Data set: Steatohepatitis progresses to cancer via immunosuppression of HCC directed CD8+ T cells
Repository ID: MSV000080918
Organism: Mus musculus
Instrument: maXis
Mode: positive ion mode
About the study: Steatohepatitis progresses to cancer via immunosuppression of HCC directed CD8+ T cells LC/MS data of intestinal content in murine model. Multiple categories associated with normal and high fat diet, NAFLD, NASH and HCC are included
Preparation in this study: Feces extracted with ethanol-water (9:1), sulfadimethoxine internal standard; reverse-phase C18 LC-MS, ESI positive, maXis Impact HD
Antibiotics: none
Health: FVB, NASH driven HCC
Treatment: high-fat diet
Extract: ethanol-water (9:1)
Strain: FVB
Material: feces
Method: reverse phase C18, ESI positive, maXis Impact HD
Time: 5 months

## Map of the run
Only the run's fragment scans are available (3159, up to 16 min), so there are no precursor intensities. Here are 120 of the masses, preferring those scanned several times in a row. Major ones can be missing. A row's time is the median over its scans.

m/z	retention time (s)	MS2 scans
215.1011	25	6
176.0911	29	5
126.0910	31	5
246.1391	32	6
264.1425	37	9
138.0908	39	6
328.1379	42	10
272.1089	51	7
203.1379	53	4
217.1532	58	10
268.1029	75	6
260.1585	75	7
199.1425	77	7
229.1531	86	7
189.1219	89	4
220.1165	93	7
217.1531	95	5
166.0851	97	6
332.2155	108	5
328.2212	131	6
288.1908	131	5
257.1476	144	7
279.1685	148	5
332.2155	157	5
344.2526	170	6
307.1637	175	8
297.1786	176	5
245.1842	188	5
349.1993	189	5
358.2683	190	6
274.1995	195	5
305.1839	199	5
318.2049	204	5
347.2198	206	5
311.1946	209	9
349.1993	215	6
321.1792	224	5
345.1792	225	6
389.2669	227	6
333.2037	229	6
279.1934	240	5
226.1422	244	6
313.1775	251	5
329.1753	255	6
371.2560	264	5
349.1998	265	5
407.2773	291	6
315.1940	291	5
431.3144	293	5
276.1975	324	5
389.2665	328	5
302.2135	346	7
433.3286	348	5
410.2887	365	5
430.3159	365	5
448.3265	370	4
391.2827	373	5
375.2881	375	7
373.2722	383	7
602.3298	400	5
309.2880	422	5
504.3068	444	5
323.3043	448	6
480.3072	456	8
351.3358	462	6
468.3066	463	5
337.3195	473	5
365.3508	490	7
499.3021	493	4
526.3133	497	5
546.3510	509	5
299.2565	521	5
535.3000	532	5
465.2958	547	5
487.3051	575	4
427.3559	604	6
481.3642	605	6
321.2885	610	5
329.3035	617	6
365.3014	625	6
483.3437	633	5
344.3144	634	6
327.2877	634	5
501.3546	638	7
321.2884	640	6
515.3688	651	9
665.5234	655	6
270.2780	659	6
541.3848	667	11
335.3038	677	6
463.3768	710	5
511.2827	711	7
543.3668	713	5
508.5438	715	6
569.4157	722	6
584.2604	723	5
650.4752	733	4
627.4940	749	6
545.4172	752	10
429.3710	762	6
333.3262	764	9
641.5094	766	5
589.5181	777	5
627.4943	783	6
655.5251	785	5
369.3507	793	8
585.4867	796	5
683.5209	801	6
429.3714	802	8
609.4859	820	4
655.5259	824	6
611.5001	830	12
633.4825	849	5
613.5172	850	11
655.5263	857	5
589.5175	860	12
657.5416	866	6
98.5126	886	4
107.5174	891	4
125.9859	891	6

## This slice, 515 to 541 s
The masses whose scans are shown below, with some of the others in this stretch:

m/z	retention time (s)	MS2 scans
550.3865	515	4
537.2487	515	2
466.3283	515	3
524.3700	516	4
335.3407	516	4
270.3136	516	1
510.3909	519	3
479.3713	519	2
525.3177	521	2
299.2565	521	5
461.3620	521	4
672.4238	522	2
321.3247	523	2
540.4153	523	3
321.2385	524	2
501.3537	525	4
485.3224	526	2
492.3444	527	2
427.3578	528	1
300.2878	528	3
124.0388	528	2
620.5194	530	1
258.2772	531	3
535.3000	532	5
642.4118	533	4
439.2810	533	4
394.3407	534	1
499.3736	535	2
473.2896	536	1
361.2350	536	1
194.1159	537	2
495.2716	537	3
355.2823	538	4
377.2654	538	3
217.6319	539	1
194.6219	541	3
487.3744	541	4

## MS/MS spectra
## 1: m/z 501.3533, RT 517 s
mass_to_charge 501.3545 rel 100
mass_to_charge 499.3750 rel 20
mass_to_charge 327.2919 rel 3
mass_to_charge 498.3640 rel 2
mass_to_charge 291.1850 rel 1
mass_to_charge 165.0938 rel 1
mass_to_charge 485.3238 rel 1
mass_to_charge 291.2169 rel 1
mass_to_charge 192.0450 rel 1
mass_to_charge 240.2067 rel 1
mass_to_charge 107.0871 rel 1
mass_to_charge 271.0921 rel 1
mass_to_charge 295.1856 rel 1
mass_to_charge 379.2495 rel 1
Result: Best ion formula, uncertain: C29H50NaO5+. Another ion of the same compound would help confirm this.

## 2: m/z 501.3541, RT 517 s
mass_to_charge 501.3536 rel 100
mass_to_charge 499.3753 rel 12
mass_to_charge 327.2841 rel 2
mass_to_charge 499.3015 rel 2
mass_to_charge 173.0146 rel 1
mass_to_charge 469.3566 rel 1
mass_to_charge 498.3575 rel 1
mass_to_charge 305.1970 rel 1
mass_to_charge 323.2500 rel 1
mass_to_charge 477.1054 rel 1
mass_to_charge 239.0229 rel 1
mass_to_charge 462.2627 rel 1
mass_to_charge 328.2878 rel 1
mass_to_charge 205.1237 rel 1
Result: Best ion formula, uncertain: C29H50NaO5+. Another ion of the same compound would help confirm this.

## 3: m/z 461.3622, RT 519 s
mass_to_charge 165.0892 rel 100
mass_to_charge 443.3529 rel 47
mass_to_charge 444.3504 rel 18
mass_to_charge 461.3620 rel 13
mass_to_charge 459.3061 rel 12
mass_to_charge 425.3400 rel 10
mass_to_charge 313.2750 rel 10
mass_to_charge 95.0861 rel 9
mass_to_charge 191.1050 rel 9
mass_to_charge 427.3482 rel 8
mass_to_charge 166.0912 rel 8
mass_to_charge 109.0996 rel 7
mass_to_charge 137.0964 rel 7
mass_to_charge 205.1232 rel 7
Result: Best ion formula, uncertain: C29H49O4+. (p = 0.69). Class: Prenol lipids.
Peak assignments:
  461.3620: C29H49O4+ precursor
  443.3529: C29H47O3+ loss of H2O
  425.3400: C29H45O2+ loss of 2 H2O
  313.2750: C19H37O3+
  205.1232: C13H17O2+
  191.1050: C12H15O2+
  165.0892: C10H13O2+
  137.0964: C9H13O+
  109.0996: C8H13+
  95.0861: C7H11+
Ranked candidates for C29H48O4 [M+H]+:
  13'-carboxy-alpha-tocopherol, Cc1c(C)c2c(c(C)c1O)CCC(C)(CCCC(C)CCCC(C)CCCC(C)C(=O)O)O2 (0.38)
  something else (0.62)

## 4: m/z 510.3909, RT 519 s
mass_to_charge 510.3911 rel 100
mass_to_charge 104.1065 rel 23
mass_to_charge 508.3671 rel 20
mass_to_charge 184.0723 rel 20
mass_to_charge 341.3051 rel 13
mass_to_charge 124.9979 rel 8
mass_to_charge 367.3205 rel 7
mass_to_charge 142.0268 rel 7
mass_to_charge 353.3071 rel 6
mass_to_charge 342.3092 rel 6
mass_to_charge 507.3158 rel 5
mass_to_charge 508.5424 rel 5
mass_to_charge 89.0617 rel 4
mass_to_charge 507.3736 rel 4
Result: Likely formula C26H56NO6P ([M+H]+, ion C26H57NO6P+). (p = 0.75). Class: Glycerophospholipids.
Peak assignments:
  510.3911: C26H57NO6P+ precursor
  367.3205: C23H43O3+
  341.3051: C21H41O3+
  184.0723: C5H15NO4P+
  142.0268: C2H9NO4P+
  104.1065: C5H14NO+

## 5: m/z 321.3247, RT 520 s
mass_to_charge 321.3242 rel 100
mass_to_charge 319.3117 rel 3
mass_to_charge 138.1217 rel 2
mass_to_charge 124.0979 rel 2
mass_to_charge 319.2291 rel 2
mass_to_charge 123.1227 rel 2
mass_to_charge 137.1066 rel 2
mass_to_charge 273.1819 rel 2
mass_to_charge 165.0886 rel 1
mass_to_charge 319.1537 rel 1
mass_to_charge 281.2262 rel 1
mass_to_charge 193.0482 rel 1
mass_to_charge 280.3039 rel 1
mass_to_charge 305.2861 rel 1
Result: Best ion formula, uncertain: C21H41N2+.

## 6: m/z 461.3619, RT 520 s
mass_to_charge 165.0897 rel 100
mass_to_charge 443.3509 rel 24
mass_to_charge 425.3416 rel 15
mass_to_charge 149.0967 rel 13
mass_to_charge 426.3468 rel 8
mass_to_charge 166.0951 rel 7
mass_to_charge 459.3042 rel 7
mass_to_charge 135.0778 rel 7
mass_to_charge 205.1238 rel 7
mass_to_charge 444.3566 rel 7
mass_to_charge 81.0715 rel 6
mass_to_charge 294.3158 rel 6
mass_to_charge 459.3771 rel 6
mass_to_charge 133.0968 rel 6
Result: Likely formula C29H48O4 ([M+H]+, ion C29H49O4+). (p = 0.83). Class: Prenol lipids.
Peak assignments:
  443.3509: C29H47O3+ loss of H2O
  425.3416: C29H45O2+ loss of 2 H2O
  165.0897: C10H13O2+
  149.0967: C10H13O+
Ranked candidates for C29H48O4 [M+H]+:
  13'-carboxy-alpha-tocopherol, Cc1c(C)c2c(c(C)c1O)CCC(C)(CCCC(C)CCCC(C)CCCC(C)C(=O)O)O2 (0.38)
  something else (0.62)

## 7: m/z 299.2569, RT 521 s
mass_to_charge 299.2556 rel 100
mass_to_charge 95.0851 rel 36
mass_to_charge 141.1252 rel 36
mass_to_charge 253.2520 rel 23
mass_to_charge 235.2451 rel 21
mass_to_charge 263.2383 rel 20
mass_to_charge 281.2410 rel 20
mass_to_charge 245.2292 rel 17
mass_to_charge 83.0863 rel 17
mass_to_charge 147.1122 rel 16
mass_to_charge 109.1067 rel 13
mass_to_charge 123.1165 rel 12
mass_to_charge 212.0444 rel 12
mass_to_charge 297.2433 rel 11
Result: The ion is C18H35O3+.

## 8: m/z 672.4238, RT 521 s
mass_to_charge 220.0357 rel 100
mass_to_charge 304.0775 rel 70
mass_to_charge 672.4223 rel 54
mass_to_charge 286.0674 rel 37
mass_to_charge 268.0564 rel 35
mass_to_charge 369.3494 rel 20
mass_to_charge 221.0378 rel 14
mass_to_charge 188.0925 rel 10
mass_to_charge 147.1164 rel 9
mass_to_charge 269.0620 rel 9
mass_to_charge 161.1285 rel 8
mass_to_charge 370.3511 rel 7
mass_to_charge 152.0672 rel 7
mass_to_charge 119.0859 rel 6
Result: Best ion formula, uncertain: C35H63NO9P+. (p = 0.66).
Peak assignments:
  672.4223: C35H63NO9P+ precursor
  369.3494: C27H45+
  304.0775: C8H19NO9P+
  286.0674: C8H17NO8P+
  268.0564: C8H15NO7P+
  220.0357: C7H11NO5P+
  188.0925: C8H14NO4+
  147.1164: C11H15+
  119.0859: C9H11+

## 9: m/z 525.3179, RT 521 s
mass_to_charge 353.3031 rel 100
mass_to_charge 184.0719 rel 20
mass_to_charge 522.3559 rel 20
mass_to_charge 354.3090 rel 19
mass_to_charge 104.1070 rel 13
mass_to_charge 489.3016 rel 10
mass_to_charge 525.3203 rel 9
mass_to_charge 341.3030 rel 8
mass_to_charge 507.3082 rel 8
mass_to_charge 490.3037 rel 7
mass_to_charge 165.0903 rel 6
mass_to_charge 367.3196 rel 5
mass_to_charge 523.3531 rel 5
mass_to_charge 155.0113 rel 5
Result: Best ion formula, uncertain: C25H50O9P+. (p = 0.58). Class: Glycerophospholipids.
Peak assignments:
  525.3203: C25H50O9P+ precursor
  507.3082: C25H48O8P+ loss of H2O
  367.3196: C23H43O3+
  353.3031: C22H41O3+
  341.3030: C21H41O3+
  165.0903: C10H13O2+

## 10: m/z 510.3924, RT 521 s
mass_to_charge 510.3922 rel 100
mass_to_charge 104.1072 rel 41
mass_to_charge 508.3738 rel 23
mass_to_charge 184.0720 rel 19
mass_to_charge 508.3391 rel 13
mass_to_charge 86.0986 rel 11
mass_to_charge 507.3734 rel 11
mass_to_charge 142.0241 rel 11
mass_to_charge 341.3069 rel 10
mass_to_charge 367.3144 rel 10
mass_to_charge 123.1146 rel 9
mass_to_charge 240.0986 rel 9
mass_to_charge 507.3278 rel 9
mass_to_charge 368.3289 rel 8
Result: The ion is C26H57NO6P+. A better scan would help confirm this.

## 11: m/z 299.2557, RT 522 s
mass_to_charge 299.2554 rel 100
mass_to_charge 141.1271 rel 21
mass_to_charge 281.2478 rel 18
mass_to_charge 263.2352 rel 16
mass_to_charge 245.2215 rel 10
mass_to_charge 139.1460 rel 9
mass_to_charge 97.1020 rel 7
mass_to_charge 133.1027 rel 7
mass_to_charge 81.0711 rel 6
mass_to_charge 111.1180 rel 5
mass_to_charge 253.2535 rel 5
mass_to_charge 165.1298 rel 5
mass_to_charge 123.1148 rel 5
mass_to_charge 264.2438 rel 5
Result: Likely formula C18H34O3 ([M+H]+, ion C18H35O3+). (p = 0.83).
Peak assignments:
  299.2554: C18H35O3+ precursor
  281.2478: C18H33O2+ loss of H2O
  263.2352: C18H31O+ loss of 2 H2O
  253.2535: C17H33O+ loss of CH2O2
  141.1271: C9H17O+
  97.1020: C7H13+
Ranked candidates for C18H34O3 [M+H]+:
  10-Oxooctadecanoic acid, CCCCCCCCC(=O)CCCCCCCCC(=O)O (0.25)
  FA 18:1+1O, CCCCCCCCC1OC1CCCCCCCC(=O)O (0.05)
  something else (0.70)

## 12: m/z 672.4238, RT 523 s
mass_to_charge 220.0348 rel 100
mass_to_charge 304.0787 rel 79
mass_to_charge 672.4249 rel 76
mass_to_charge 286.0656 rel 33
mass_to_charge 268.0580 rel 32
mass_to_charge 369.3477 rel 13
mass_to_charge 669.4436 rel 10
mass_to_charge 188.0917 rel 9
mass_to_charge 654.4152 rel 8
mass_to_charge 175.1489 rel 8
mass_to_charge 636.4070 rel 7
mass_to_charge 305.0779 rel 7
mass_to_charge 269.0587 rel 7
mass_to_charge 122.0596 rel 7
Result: Best ion formula, uncertain: C35H63NO9P+. (p = 0.66).
Peak assignments:
  672.4249: C35H63NO9P+ precursor
  654.4152: C35H61NO8P+ loss of H2O
  369.3477: C27H45+
  220.0348: C7H11NO5P+
  188.0917: C8H14NO4+
  175.1489: C13H19+
  122.0596: C7H8NO+

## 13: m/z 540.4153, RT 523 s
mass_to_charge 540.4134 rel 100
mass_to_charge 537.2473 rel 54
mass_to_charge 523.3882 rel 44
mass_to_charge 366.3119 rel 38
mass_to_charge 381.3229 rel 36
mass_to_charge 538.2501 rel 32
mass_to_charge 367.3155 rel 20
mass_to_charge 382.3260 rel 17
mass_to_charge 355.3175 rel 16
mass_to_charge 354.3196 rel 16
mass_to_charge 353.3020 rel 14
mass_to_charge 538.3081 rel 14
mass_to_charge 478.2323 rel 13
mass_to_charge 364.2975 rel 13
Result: Best ion formula, uncertain: C33H54N3O3+. A better scan would help confirm this. (p = 0.86).
Peak assignments:
  540.4134: C33H54N3O3+ precursor
  523.3882: C33H51N2O3+ loss of NH3
  381.3229: C26H41N2+
  355.3175: C22H43O3+
  353.3020: C22H41O3+

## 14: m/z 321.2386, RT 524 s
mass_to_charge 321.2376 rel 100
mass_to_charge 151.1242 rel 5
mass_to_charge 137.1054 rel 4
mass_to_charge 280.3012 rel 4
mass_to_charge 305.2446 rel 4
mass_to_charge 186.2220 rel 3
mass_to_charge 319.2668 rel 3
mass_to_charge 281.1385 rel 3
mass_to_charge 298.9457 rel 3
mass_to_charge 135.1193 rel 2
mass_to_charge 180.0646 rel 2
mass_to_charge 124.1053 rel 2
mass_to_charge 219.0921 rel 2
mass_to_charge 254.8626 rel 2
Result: Comes out with scan 11, and the two masses fit one molecule, C18H34O3, as [M+H]+ there and [M+Na]+ here. Going by this scan only: Best ion formula, uncertain: C20H33O3+. A better scan would help confirm this.

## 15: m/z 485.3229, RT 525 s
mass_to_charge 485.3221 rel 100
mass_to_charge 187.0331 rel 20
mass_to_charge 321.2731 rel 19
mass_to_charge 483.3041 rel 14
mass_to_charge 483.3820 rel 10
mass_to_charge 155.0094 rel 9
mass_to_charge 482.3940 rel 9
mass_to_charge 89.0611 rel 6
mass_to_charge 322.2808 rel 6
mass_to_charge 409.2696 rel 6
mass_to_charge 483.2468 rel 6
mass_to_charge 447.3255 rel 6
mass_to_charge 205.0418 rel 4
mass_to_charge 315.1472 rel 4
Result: The ion is C30H45O5+. A better scan would help confirm this.

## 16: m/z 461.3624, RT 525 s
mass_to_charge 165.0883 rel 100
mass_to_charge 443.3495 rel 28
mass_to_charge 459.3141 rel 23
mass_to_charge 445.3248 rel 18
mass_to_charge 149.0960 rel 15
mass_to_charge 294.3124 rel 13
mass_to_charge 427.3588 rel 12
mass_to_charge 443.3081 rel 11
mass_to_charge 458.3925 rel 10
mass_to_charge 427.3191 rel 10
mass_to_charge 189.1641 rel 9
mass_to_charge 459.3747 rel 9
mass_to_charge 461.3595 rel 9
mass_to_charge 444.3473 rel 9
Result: Best ion formula, uncertain: C29H49O4+. Much of the strong signal is not assigned to this ion.

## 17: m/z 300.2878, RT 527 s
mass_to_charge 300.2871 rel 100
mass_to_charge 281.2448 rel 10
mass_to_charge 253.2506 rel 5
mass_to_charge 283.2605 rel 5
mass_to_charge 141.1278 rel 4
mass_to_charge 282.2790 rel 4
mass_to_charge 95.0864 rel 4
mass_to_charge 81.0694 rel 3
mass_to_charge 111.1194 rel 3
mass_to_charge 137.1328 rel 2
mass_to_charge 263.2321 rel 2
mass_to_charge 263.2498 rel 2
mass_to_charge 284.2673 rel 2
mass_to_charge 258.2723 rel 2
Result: The ion is C18H38NO2+.

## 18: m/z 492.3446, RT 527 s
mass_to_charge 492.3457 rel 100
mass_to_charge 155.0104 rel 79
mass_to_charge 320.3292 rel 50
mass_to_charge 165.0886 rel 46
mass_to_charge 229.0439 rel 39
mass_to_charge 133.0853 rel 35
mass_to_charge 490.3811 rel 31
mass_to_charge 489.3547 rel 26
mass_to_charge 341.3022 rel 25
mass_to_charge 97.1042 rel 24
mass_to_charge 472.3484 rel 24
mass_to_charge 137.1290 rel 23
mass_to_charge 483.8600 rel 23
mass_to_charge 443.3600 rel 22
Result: Best ion formula, uncertain: C25H51NO6P+. A better scan would help confirm this.

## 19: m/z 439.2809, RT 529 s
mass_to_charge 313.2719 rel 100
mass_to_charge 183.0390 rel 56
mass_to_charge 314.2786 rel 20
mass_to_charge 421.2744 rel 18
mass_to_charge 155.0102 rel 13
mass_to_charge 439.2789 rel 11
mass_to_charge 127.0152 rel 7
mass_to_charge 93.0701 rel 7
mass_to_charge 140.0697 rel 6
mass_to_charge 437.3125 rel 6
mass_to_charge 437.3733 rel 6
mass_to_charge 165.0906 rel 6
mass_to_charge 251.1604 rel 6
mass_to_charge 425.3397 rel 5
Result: Best ion formula, uncertain: C21H44O7P+. A better scan would help confirm this. (p = 0.79).
Peak assignments:
  439.2789: C21H44O7P+ precursor
  313.2719: C19H37O3+
  165.0906: C10H13O2+
  155.0102: C3H8O5P+
  127.0152: C2H8O4P+
  93.0701: C7H9+
Ranked candidates for C21H43O7P [M+H]+:
  CCCCCCCCCCCCCCCC(=O)OCC(O)COP(=O)(O)OCC (0.27)
  CCCCCCCCCCCCCCCC(=O)OCC(O)COP(=O)(OC)OC (0.15)
  something else (0.58)

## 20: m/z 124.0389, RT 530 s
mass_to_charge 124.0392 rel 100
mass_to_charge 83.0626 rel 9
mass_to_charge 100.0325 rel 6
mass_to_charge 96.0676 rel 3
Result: Best ion formula, uncertain: C6H6NO2+.

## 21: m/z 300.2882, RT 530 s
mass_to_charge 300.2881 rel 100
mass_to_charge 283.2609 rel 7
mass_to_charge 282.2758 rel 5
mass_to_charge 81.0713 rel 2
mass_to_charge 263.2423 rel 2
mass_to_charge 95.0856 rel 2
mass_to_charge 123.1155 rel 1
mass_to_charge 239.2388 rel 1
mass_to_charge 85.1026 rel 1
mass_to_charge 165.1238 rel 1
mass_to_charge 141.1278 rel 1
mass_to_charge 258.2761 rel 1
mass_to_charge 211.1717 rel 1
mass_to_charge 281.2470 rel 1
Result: Tentatively Palmitoylethanolamide, CCCCCCCCCCCCCCCC(=O)NCCO or a related isomer (C18H37NO2, [M+H]+). (p = 0.69).
Peak assignments:
  300.2881: C18H38NO2+ precursor
  283.2609: C18H35O2+ loss of NH3
  282.2758: C18H36NO+ loss of H2O
  258.2761: C16H36NO+ loss of C2H2O
  141.1278: C9H17O+
  123.1155: C9H15+
  95.0856: C7H11+
Ranked candidates for C18H37NO2 [M+H]+:
  Palmitoylethanolamide, CCCCCCCCCCCCCCCC(=O)NCCO (0.25)
  something else (0.75)

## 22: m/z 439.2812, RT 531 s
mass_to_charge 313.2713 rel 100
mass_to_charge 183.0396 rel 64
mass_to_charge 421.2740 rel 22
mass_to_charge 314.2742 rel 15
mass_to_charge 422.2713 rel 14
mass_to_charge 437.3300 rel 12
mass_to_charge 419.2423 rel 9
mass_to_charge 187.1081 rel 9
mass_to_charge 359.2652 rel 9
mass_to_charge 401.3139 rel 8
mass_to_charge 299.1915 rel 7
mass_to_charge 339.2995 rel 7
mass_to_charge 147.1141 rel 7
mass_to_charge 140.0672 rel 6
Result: Best ion formula, uncertain: C21H44O7P+. (p = 0.60). Class: Glycerophospholipids.
Peak assignments:
  313.2713: C19H37O3+
  183.0396: C5H12O5P+
Ranked candidates for C21H43O7P [M+H]+:
  CCCCCCCCCCCCCCCC(=O)OCC(O)COP(=O)(O)OCC (0.38)
  CCCCCCCCCCCCCCCC(=O)OCC(O)COP(=O)(OC)OC (0.13)
  something else (0.49)

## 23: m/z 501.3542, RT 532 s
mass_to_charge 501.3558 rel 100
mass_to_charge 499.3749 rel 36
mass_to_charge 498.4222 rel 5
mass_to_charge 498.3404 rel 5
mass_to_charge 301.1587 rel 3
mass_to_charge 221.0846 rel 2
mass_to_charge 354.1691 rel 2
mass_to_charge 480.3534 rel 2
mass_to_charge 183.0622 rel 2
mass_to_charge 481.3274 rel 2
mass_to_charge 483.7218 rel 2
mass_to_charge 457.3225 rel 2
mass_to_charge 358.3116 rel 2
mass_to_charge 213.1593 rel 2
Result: Best ion formula, uncertain: C29H50NaO5+. Another ion of the same compound would help confirm this.

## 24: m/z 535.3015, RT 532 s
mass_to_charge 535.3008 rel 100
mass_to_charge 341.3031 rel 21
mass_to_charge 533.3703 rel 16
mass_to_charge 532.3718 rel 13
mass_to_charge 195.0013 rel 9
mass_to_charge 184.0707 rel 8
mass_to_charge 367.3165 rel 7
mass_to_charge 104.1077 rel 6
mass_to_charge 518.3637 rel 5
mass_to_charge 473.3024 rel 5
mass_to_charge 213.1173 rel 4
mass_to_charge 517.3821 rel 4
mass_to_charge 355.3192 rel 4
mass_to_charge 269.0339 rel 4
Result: By mass alone: 104.1077 C5H14NO+. Often a marker: 104.1077 (choline); isomers are possible. No formula scored well. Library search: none.

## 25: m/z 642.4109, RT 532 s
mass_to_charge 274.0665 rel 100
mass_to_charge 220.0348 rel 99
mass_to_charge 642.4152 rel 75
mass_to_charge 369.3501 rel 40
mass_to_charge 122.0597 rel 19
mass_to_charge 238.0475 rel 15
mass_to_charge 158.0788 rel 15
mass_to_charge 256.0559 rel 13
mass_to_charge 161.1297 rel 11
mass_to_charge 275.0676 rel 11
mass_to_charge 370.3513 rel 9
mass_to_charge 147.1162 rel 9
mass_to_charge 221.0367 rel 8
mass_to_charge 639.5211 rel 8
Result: By mass alone: 147.1162 C11H15+. No formula scored well. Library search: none.

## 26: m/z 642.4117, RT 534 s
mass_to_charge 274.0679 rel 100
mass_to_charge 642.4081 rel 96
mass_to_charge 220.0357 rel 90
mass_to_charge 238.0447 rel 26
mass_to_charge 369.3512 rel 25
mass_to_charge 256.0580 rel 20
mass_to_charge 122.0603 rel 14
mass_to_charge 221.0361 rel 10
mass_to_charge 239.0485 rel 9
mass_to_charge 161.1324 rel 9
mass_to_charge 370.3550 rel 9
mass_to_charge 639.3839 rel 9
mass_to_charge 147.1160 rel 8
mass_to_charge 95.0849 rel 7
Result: By mass alone: 161.1324 C12H17+, 147.1160 C11H15+, 95.0849 C7H11+. No formula scored well. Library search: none.

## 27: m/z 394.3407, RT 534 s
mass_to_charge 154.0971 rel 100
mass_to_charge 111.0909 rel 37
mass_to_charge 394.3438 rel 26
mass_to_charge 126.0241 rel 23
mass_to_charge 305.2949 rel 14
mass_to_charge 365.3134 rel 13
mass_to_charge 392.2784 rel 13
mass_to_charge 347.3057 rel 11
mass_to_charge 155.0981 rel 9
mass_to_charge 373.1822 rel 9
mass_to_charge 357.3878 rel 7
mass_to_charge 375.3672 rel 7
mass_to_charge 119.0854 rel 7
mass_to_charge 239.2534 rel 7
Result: Tentative formulas, best first: C23H44N3O2+ 0.80. The first would be C23H43N3O2 as [M+H]+. Assuming C23H44N3O2+: assigned product ions: 365.3134 C22H41N2O2+, 347.3057 C22H39N2O+, 305.2949 C20H37N2+, 154.0971 C7H12N3O+, 119.0854 C9H11+, 111.0909 C6H11N2+. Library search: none.

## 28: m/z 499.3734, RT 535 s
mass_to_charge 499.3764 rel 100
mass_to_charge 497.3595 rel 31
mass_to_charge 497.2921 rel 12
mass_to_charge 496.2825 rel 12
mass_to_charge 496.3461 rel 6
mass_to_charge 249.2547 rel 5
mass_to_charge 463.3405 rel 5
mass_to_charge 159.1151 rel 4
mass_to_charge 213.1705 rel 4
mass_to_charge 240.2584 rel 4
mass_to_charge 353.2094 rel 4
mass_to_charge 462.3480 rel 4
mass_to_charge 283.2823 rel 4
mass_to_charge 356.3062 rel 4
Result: Best ion formula, uncertain: C30H52NaO4+. A better scan would help confirm this.

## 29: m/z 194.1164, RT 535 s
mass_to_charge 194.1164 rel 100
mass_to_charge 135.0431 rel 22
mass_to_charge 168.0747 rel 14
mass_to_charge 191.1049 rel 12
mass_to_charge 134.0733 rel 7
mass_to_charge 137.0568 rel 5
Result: The ion is C11H16NO2+.

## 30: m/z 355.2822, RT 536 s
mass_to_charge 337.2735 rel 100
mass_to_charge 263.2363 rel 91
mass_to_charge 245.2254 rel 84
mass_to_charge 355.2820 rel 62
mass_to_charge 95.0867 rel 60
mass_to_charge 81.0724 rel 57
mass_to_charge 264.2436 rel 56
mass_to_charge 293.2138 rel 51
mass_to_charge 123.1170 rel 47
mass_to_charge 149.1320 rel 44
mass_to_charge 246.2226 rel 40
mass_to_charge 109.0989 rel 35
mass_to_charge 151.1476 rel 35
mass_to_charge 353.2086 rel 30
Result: A weak lead: MG 18:2, C21H38O4, [M+H]+.

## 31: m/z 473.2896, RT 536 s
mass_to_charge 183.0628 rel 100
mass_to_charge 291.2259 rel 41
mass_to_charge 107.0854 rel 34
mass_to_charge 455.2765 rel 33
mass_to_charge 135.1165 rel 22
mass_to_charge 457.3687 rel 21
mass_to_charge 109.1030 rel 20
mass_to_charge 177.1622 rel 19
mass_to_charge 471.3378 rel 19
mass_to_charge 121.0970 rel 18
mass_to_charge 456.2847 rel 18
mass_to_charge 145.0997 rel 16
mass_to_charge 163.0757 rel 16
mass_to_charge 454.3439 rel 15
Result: Best ion formula, uncertain: C28H41O6+. Much of the strong signal is not assigned to this ion.

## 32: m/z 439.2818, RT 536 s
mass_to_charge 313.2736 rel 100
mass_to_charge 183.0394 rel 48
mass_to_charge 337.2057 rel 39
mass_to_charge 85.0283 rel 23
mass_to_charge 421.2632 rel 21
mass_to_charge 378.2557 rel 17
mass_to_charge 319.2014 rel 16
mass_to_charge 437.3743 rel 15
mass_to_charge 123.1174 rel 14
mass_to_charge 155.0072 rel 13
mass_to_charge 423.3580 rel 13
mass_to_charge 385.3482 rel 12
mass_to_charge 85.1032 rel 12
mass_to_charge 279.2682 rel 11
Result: Best ion formula, uncertain: C21H44O7P+.

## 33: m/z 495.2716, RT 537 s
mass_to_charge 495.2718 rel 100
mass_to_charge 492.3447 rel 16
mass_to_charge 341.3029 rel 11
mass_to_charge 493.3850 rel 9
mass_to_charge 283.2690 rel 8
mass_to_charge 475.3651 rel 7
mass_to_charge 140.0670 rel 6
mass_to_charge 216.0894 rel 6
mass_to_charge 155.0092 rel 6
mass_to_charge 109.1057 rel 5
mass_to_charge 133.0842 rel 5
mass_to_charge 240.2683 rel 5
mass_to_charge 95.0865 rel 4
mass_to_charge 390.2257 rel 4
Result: By mass alone: 95.0865 C7H11+. No formula scored well. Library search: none.

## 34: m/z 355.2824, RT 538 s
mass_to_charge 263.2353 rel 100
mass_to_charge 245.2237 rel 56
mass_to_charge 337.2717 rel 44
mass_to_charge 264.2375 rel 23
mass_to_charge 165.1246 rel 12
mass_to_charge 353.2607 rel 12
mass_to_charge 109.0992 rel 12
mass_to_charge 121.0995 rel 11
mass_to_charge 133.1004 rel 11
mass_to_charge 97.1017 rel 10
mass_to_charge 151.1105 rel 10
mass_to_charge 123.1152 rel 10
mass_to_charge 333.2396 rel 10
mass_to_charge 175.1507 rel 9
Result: Likely the lipid MG 18:2 (C21H38O4, [M+H]+). (p = 0.89).
Peak assignments:
  337.2717: C21H37O3+ loss of H2O
  263.2353: C18H31O+ loss of C3H8O3
  245.2237: C18H29+
  151.1105: C10H15O+
  133.1004: C10H13+
  123.1152: C9H15+
  121.0995: C9H13+
  97.1017: C7H13+

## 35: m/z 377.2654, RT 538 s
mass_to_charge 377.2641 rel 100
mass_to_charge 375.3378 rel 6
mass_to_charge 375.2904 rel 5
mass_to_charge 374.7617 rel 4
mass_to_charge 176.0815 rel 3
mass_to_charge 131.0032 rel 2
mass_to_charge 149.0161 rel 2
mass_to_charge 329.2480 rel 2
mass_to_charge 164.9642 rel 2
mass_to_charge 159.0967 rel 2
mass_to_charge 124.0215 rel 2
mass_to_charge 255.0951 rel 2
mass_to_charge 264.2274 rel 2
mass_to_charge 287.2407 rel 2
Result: Elutes with scan 34, and the two masses fit one molecule, C21H38O4, as [M+H]+ there and [M+Na]+ here. The ion is then C21H38NaO4+.

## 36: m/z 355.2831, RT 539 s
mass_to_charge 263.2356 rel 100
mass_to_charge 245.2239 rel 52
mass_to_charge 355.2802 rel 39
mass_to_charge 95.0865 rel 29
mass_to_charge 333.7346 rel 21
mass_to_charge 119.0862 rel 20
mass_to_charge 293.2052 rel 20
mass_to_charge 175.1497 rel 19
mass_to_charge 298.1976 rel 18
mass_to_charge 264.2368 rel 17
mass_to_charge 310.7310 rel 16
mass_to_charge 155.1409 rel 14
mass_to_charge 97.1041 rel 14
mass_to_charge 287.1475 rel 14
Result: Likely the lipid MG 18:2 (C21H38O4, [M+H]+). (p = 0.75).
Peak assignments:
  355.2802: C21H39O4+ precursor
  263.2356: C18H31O+ loss of C3H8O3
  245.2239: C18H29+
  119.0862: C9H11+
  95.0865: C7H11+

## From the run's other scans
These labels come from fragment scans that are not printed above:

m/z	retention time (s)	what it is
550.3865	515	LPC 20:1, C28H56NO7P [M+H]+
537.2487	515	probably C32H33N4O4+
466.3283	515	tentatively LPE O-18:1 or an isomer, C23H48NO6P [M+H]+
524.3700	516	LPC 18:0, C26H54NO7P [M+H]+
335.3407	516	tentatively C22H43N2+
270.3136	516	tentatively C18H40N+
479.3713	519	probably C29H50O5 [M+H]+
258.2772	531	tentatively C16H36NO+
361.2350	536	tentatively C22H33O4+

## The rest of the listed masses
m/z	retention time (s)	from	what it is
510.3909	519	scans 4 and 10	probably C26H56NO6P [M+H]+
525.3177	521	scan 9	tentatively C25H50O9P+
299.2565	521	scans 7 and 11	probably C18H34O3 [M+H]+
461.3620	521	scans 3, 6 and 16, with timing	probably [M+H-H2O]+ of the molecule that gives 479.3713 (C29H50O5)
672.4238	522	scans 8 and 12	tentatively C35H63NO9P+
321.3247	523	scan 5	tentatively C21H41N2+
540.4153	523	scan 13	tentatively C33H54N3O3+
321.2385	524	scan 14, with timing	tentatively C20H33O3+, though it may just be [M+Na]+ of the molecule that gives 299.2565 (C18H34O3)
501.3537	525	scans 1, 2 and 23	tentatively C29H50NaO5+
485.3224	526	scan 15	probably C30H45O5+
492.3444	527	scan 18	tentatively C25H51NO6P+
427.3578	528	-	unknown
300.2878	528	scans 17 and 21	tentatively Palmitoylethanolamide or an isomer, C18H37NO2 [M+H]+
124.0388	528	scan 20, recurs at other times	tentatively C6H6NO2+ (perhaps background, or a peak's tail)
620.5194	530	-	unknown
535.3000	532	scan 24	unknown
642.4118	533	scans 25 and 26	unknown
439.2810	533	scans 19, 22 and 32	tentatively C21H44O7P+
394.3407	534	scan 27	unknown
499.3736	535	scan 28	tentatively C30H52NaO4+
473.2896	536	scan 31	tentatively C28H41O6+ (the spectrum may be mixed)
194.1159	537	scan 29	probably C11H16NO2+
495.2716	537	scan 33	unknown
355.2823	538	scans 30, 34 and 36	likely MG 18:2, C21H38O4 [M+H]+
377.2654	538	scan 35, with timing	probably [M+Na]+ of the molecule that gives 355.2823 (likely MG 18:2)
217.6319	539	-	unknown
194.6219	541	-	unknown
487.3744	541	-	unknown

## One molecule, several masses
- At 519 s, 2 masses probably come from one molecule, C29H50O5: 479.3713 [M+H]+ and 461.3620 [M+H-H2O]+.
- At 538 s, 2 masses probably come from one molecule, likely MG 18:2 (C21H38O4): 355.2823 [M+H]+ and 377.2654 [M+Na]+.